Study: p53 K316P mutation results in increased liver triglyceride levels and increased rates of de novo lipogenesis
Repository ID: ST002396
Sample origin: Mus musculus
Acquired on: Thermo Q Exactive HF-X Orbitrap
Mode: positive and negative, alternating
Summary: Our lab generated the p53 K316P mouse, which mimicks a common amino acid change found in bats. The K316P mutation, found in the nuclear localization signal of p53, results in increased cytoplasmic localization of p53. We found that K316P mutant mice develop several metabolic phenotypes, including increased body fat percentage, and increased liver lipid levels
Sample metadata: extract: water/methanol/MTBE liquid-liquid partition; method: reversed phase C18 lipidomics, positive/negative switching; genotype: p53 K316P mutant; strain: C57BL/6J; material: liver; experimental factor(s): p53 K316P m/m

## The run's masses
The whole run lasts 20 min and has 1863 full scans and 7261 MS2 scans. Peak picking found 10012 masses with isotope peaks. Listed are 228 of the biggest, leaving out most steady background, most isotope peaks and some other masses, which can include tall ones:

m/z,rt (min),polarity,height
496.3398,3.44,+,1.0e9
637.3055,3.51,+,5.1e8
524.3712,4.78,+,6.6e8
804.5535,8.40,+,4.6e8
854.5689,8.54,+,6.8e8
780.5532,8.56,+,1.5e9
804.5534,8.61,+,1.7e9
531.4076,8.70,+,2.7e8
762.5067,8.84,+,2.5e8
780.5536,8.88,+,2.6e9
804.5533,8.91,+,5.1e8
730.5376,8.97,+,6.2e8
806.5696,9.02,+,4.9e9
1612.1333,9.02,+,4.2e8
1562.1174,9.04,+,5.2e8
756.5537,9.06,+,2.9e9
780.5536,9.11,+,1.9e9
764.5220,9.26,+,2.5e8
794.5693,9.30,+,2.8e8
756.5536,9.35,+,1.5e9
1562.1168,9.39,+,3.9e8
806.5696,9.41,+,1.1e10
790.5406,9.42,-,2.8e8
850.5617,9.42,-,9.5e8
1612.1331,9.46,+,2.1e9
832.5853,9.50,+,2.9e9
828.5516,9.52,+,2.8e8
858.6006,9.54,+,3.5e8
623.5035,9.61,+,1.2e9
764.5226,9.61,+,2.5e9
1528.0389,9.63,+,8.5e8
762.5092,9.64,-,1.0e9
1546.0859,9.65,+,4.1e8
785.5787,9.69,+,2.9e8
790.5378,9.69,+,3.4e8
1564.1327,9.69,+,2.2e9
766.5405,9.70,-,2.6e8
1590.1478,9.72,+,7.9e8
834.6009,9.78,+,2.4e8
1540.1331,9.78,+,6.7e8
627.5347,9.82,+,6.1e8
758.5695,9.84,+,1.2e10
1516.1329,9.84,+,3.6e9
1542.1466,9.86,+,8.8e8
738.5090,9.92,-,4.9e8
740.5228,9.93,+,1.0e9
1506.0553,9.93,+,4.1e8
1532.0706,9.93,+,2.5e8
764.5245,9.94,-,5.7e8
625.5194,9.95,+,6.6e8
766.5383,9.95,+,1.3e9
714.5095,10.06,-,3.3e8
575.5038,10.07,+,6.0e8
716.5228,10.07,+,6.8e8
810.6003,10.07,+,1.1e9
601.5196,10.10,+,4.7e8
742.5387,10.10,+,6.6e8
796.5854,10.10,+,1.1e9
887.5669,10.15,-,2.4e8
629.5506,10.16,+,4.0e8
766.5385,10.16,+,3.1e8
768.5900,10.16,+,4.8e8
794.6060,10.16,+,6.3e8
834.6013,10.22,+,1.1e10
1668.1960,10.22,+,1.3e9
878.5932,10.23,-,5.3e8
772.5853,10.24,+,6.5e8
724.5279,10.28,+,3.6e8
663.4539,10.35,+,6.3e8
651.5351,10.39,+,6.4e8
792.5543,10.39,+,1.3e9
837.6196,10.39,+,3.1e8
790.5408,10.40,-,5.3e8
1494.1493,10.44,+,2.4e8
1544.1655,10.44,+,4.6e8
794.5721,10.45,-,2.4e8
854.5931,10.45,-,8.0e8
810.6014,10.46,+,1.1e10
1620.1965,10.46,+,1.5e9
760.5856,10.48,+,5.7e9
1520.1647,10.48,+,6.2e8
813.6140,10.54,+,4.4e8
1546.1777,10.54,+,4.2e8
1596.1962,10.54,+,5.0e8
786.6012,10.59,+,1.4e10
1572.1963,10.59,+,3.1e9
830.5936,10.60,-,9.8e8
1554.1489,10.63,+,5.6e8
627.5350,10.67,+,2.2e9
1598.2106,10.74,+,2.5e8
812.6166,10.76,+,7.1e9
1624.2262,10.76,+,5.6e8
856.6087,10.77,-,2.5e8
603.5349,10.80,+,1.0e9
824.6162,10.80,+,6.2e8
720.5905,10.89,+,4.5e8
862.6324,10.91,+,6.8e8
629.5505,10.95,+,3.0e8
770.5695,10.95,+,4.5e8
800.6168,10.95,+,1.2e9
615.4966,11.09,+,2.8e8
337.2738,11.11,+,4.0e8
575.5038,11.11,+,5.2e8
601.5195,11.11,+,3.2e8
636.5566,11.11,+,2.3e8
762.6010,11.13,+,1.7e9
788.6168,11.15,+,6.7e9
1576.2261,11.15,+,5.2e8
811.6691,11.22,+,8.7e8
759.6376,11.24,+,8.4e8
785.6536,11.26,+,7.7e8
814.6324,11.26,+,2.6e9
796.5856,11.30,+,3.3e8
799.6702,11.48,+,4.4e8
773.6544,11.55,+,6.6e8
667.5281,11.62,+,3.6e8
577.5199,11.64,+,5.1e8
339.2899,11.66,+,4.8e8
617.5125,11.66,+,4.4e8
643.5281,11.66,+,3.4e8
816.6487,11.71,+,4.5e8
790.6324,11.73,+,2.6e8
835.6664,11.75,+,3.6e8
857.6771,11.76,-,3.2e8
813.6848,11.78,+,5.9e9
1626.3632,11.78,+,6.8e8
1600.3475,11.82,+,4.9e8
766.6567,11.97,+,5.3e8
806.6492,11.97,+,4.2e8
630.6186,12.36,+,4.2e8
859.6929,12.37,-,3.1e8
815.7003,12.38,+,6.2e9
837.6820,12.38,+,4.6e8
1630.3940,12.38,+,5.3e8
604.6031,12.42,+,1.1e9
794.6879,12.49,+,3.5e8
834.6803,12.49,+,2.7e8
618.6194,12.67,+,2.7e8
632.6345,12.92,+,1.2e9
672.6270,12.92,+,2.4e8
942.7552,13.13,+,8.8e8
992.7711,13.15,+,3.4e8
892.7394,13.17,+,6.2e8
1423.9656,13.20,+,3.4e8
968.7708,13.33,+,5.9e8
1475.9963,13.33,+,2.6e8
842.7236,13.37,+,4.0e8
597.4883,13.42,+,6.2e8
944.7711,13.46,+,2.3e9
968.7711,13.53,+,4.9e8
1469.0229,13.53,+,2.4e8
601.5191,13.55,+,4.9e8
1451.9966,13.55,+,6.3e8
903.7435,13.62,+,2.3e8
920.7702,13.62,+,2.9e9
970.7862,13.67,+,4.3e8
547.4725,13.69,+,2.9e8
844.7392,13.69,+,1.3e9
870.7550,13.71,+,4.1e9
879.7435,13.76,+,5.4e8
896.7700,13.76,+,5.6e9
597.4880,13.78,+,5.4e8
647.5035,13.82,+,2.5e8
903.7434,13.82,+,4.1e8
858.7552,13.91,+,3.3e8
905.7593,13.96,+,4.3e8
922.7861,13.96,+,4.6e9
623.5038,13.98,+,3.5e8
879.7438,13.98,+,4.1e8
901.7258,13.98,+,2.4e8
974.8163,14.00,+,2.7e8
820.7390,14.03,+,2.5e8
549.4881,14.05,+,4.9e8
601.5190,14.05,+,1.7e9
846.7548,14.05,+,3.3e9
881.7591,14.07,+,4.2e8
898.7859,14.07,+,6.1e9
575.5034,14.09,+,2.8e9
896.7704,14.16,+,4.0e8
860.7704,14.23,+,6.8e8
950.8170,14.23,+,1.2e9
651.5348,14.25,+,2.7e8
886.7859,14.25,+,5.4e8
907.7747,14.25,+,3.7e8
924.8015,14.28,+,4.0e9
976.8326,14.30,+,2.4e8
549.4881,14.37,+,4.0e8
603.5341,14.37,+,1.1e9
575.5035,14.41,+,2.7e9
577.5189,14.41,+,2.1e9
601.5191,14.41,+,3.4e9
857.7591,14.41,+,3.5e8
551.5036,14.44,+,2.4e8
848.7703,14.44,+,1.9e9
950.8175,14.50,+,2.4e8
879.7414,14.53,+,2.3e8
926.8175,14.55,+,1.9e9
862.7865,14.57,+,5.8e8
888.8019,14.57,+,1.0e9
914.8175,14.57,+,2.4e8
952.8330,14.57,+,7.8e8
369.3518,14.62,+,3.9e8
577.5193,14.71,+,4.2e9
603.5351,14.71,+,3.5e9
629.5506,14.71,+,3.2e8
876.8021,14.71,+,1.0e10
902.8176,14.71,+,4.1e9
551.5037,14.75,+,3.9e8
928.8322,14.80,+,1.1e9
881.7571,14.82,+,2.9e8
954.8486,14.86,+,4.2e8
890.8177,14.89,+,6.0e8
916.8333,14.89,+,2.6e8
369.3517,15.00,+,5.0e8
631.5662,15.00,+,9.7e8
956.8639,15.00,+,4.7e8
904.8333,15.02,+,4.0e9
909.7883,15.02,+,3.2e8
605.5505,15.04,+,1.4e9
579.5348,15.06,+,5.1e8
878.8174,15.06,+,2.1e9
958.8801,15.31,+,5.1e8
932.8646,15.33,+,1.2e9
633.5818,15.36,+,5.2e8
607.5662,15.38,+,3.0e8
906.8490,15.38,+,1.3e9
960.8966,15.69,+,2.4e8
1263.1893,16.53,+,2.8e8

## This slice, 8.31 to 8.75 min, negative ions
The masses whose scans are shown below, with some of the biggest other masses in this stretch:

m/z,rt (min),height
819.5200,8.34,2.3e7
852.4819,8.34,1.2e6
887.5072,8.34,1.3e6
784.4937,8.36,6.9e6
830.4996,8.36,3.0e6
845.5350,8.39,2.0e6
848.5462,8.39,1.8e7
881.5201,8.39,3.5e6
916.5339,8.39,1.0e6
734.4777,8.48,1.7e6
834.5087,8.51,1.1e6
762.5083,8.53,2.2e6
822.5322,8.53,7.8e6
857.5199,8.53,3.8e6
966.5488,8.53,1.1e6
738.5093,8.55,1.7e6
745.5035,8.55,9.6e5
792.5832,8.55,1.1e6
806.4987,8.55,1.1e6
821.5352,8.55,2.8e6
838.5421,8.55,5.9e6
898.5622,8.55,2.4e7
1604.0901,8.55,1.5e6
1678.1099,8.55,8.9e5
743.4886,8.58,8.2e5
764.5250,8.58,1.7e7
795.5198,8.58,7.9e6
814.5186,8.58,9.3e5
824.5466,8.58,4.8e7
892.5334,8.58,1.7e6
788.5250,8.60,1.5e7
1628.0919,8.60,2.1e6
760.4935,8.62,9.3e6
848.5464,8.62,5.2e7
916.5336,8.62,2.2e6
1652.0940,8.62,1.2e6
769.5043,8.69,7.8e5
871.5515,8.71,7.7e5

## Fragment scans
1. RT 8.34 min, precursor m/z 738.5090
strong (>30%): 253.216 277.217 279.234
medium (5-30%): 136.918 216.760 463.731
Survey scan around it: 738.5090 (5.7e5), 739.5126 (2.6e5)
Tentative composition C41H73NO8P-. A better scan would help confirm this.

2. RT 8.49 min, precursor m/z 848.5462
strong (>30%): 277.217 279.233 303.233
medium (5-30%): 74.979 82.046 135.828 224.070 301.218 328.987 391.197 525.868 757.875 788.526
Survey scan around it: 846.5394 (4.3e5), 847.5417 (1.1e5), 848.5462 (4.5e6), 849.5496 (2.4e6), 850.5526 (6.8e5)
Lipid: PC 38:7 (C46H78NO8P, [M+HCOO]-).
Fragment ions:
- m/z 224.070 C7H15NO5P-
- m/z 277.217 C18H29O2-
- m/z 279.233 C18H31O2-
- m/z 301.218 C20H29O2-
- m/z 303.233 C20H31O2-
- m/z 788.526 C45H75NO8P-

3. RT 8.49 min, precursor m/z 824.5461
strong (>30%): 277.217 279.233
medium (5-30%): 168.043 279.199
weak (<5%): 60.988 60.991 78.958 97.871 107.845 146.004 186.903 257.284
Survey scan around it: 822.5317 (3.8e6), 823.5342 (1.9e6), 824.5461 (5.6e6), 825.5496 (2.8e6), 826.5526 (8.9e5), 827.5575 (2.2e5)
C45H79NO10P-; most likely C44H78NO8P as [M+HCOO]-. No structure assigned. Likely class: Glycerophospholipids.
Fragment ions:
- m/z 168.043 C4H11NO4P-
- m/z 279.233 C18H31O2-

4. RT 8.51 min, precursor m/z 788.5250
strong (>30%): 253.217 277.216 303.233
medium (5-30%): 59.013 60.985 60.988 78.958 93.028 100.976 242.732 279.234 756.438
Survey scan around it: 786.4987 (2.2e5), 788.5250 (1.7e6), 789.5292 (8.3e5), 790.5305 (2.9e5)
Likely the lipid PE 40:7 (C45H76NO8P, [M-H]-).

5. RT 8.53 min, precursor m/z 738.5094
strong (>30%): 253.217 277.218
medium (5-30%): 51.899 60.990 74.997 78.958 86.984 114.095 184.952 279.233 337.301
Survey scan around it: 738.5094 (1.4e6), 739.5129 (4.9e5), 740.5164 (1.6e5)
C41H73NO8P-; most likely C41H74NO8P as [M-H]-. No structure assigned. Likely class: Glycerophospholipids.
Fragment ions:
- m/z 253.217 C16H29O2-
- m/z 277.218 C18H29O2-
- m/z 279.233 C18H31O2-
Possible structures for C41H74NO8P [M-H]- (probability):
- CCC=CCC=CCC=CCCCCCCCC(=O)OC(COC(=O)CCCCCCCC=CCCCCCC)COP(=O)(O)OCCN(C)C, p=23%
- CCC=CCC=CCC=CCCCCCCCC(=O)OCC(COP(=O)(O)OCCN(C)C)OC(=O)CCCCCCCC=CCCCCCC, p=16%
- none of these, p=61%

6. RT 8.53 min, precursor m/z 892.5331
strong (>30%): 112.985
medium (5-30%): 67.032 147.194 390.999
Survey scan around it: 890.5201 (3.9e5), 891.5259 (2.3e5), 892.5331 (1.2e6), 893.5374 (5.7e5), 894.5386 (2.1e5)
Comes out with scan 3, and the two masses fit one molecule, C44H78NO8P, as [M+HCOO]- there and [M+HCOO+HCOONa]- here. That would make the ion C46H80NNaO12P-.

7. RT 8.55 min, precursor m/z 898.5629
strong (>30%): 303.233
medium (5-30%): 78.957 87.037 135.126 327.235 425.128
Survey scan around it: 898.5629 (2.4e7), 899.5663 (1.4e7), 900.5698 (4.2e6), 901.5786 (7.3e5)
Likely the lipid PC 42:10 (C50H80NO8P, [M+HCOO]-).
Fragment ions:
- m/z 303.233 C20H31O2-
- m/z 327.235 C22H31O2-

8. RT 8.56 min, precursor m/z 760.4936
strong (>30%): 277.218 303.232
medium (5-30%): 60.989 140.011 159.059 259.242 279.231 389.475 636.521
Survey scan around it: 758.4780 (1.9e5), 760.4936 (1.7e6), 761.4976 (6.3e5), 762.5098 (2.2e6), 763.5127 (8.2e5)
Appears at about the same time as scan 5, and together they fit one molecule, C41H74NO8P, as [M-H]- there and [M+Na-2H]- here. Going by this scan only: Composition C43H71NO8P-; not identified further. A better scan would help confirm this.

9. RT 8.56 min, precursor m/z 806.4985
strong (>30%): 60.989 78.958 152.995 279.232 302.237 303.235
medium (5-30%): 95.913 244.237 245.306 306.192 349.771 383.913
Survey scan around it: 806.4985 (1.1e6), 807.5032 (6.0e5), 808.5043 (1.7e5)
Appears at about the same time as scan 5, and the two masses fit one molecule, C41H74NO8P, as [M-H]- there and [M-H+HCOONa]- here. From this scan alone: Tentative composition C44H73NO10P-.

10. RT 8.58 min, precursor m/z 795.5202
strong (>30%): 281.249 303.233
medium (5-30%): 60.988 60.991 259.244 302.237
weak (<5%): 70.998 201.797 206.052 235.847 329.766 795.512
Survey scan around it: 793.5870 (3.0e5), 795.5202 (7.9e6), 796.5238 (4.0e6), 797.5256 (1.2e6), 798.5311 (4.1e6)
Tentative composition C44H76O10P-.
Fragment ions:
- m/z 259.244 C19H31-
- m/z 281.249 C18H33O2-
- m/z 303.233 C20H31O2-
- m/z 795.512 C44H76O10P- precursor

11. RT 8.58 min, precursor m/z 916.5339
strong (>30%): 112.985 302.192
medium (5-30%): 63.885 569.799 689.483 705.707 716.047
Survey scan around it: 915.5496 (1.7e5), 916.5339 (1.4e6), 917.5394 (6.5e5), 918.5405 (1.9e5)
Comes out with scan 2, and the two masses fit one molecule, C46H78NO8P, as [M+HCOO]- there and [M+HCOO+HCOONa]- here. That would make the ion C48H80NNaO12P-.

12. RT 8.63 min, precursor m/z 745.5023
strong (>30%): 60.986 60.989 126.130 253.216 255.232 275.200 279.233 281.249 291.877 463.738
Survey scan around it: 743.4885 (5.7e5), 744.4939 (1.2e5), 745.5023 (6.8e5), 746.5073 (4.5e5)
C40H74O10P-; most likely C40H75O10P as [M-H]-. No structure assigned.

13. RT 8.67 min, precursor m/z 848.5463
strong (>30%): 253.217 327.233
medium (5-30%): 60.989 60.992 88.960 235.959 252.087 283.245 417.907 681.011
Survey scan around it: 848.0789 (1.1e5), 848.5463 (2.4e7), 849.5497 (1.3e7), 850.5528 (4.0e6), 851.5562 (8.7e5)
Likely the lipid PC 38:7 (C46H78NO8P, [M+HCOO]-). A better scan would help confirm this.
Fragment ions:
- m/z 253.217 C16H29O2-
- m/z 283.245 C21H31-
- m/z 327.233 C15H36O5P-

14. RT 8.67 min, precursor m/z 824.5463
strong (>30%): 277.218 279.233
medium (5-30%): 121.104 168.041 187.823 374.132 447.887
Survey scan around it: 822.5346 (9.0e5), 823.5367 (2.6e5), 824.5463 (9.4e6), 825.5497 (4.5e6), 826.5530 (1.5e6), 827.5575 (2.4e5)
C45H79NO10P-; most likely C44H78NO8P as [M+HCOO]-. No structure assigned.
Fragment ions:
- m/z 277.218 C18H29O2-
- m/z 279.233 C18H31O2-

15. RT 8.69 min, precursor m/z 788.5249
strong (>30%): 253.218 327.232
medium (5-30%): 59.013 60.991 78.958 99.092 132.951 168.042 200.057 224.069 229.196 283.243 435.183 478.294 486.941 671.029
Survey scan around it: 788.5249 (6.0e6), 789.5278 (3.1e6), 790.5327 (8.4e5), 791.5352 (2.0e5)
C45H75NO8P-; most likely C45H76NO8P as [M-H]-. No structure assigned.
Fragment ions:
- m/z 168.042 C8H8O4-•
- m/z 200.057 C8H10NO5-
- m/z 224.069 C11H12O5-•
- m/z 229.196 C17H25-
- m/z 253.218 C16H29O2-
- m/z 283.243 C21H31-
- m/z 327.232 C15H36O5P-
- m/z 478.294 C23H45NO7P-
Possible structures for C45H76NO8P [M-H]- (probability):
- CCC=CCC=CCC=CCC=CCC=CCC=CCCC(=O)OC(COC(=O)CCCCCCCC=CCCCCCC)COP(=O)(O)OCCN(C)C, p=25%
- CCC=CCC=CCC=CCC=CCC=CCC=CCCC(=O)OCC(COP(=O)(O)OCCN(C)C)OC(=O)CCCCCCCC=CCCCCCC, p=20%
- none of these, p=55%

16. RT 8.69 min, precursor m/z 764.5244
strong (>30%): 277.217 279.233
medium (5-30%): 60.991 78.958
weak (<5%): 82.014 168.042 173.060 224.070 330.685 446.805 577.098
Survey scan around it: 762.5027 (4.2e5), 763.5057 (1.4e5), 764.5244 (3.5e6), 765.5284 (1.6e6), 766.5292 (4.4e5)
C43H75NO8P-; most likely C43H76NO8P as [M-H]-. No structure assigned. Likely class: Glycerophospholipids.
Fragment ions:
- m/z 224.070 C7H15NO5P-
- m/z 277.217 C18H29O2-
- m/z 279.233 C18H31O2-

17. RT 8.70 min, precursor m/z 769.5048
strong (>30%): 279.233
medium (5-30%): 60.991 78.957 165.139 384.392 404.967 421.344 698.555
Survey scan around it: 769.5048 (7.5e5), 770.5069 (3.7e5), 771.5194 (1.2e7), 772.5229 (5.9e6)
C42H74O10P-; most likely C42H75O10P as [M-H]-. No structure assigned. Likely class: Glycerophospholipids.
Fragment ions:
- m/z 279.233 C18H31O2-

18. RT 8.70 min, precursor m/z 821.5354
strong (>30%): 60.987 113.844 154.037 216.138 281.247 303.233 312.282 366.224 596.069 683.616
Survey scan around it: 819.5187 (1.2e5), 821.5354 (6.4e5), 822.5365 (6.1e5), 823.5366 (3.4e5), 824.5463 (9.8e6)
Tentative composition C46H78O10P-.

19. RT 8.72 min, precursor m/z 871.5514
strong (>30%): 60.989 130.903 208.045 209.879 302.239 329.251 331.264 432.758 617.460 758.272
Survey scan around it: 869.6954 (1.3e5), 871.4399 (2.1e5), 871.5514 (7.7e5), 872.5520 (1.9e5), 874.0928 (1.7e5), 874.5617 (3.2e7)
Tentative composition C50H80O10P-.
Fragment ions:
- m/z 329.251 C22H33O2-
- m/z 331.264 C22H35O2-

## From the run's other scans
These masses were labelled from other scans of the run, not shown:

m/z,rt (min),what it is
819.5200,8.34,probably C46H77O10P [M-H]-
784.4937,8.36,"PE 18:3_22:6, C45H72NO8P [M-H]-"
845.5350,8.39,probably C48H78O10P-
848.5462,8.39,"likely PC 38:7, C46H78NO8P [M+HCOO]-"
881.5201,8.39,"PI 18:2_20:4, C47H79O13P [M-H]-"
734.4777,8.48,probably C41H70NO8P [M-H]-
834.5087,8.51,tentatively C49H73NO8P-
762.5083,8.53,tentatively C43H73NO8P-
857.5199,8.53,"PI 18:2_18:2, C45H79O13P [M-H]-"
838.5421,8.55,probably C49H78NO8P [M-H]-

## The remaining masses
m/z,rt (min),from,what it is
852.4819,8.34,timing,probably [M-H+HCOONa]- of the molecule that gives 784.4937 (PE 18:3_22:6)
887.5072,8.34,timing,probably [M-H+HCOONa]- of the molecule that gives 819.5200 (C46H77O10P)
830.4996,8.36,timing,probably [M+HCOO]- of the molecule that gives 784.4937 (PE 18:3_22:6)
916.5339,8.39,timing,probably [M+HCOO+HCOONa]- of the molecule that gives 848.5462 (likely PC 38:7)
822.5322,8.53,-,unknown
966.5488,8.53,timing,probably [M+HCOO+HCOONa]- of the molecule that gives 898.5622 (likely PC 42:10)
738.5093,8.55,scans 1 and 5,probably C41H74NO8P [M-H]-
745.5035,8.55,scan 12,probably C40H75O10P [M-H]-
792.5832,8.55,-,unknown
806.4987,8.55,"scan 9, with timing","tentatively C44H73NO10P-, though it may just be [M-H+HCOONa]- of the molecule that gives 738.5093 (C41H74NO8P)"
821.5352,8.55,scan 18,tentatively C46H78O10P-
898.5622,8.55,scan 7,"likely PC 42:10, C50H80NO8P [M+HCOO]-"
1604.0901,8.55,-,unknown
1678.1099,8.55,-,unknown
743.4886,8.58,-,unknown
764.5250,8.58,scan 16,probably C43H76NO8P [M-H]-
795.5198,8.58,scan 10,tentatively C44H76O10P-
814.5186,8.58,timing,probably [M+Cl]- of the molecule that gives 824.5466 (C44H78NO8P)
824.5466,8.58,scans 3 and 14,probably C44H78NO8P [M+HCOO]-
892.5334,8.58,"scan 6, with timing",probably [M+HCOO+HCOONa]- of the molecule that gives 824.5466 (C44H78NO8P)
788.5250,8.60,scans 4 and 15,"likely PE 40:7, C45H76NO8P [M-H]-"
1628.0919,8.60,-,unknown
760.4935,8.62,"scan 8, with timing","probably C43H71NO8P-, though it may just be [M+Na-2H]- of the molecule that gives 738.5093 (C41H74NO8P)"
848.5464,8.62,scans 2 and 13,"PC 38:7, C46H78NO8P [M+HCOO]-"
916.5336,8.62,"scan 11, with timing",probably [M+HCOO+HCOONa]- of the molecule that gives 848.5464 (PC 38:7)
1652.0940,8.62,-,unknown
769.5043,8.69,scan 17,probably C42H75O10P [M-H]-
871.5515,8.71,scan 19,tentatively C50H80O10P-

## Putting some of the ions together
- At 8.34 min, 2 masses probably come from one molecule, C46H77O10P: 819.5200 [M-H]- and 887.5072 [M-H+HCOONa]-.
- At 8.36 min, 3 masses probably come from one molecule, PE 18:3_22:6 (C45H72NO8P): 784.4937 [M-H]-, 830.4996 [M+HCOO]- and 852.4819 [M-H+HCOONa]-.
- At 8.39 min, 2 masses probably come from one molecule, likely PC 38:7 (C46H78NO8P): 848.5462 [M+HCOO]- and 916.5339 [M+HCOO+HCOONa]-.
- At 8.55 min, 2 masses probably come from one molecule, likely PC 42:10 (C50H80NO8P): 898.5622 [M+HCOO]- and 966.5488 [M+HCOO+HCOONa]-.
- At 8.58 min, 3 masses probably come from one molecule, C44H78NO8P: 824.5466 [M+HCOO]-, 814.5186 [M+Cl]- and 892.5334 [M+HCOO+HCOONa]-.
- At 8.62 min, 2 masses probably come from one molecule, PC 38:7 (C46H78NO8P): 848.5464 [M+HCOO]- and 916.5336 [M+HCOO+HCOONa]-.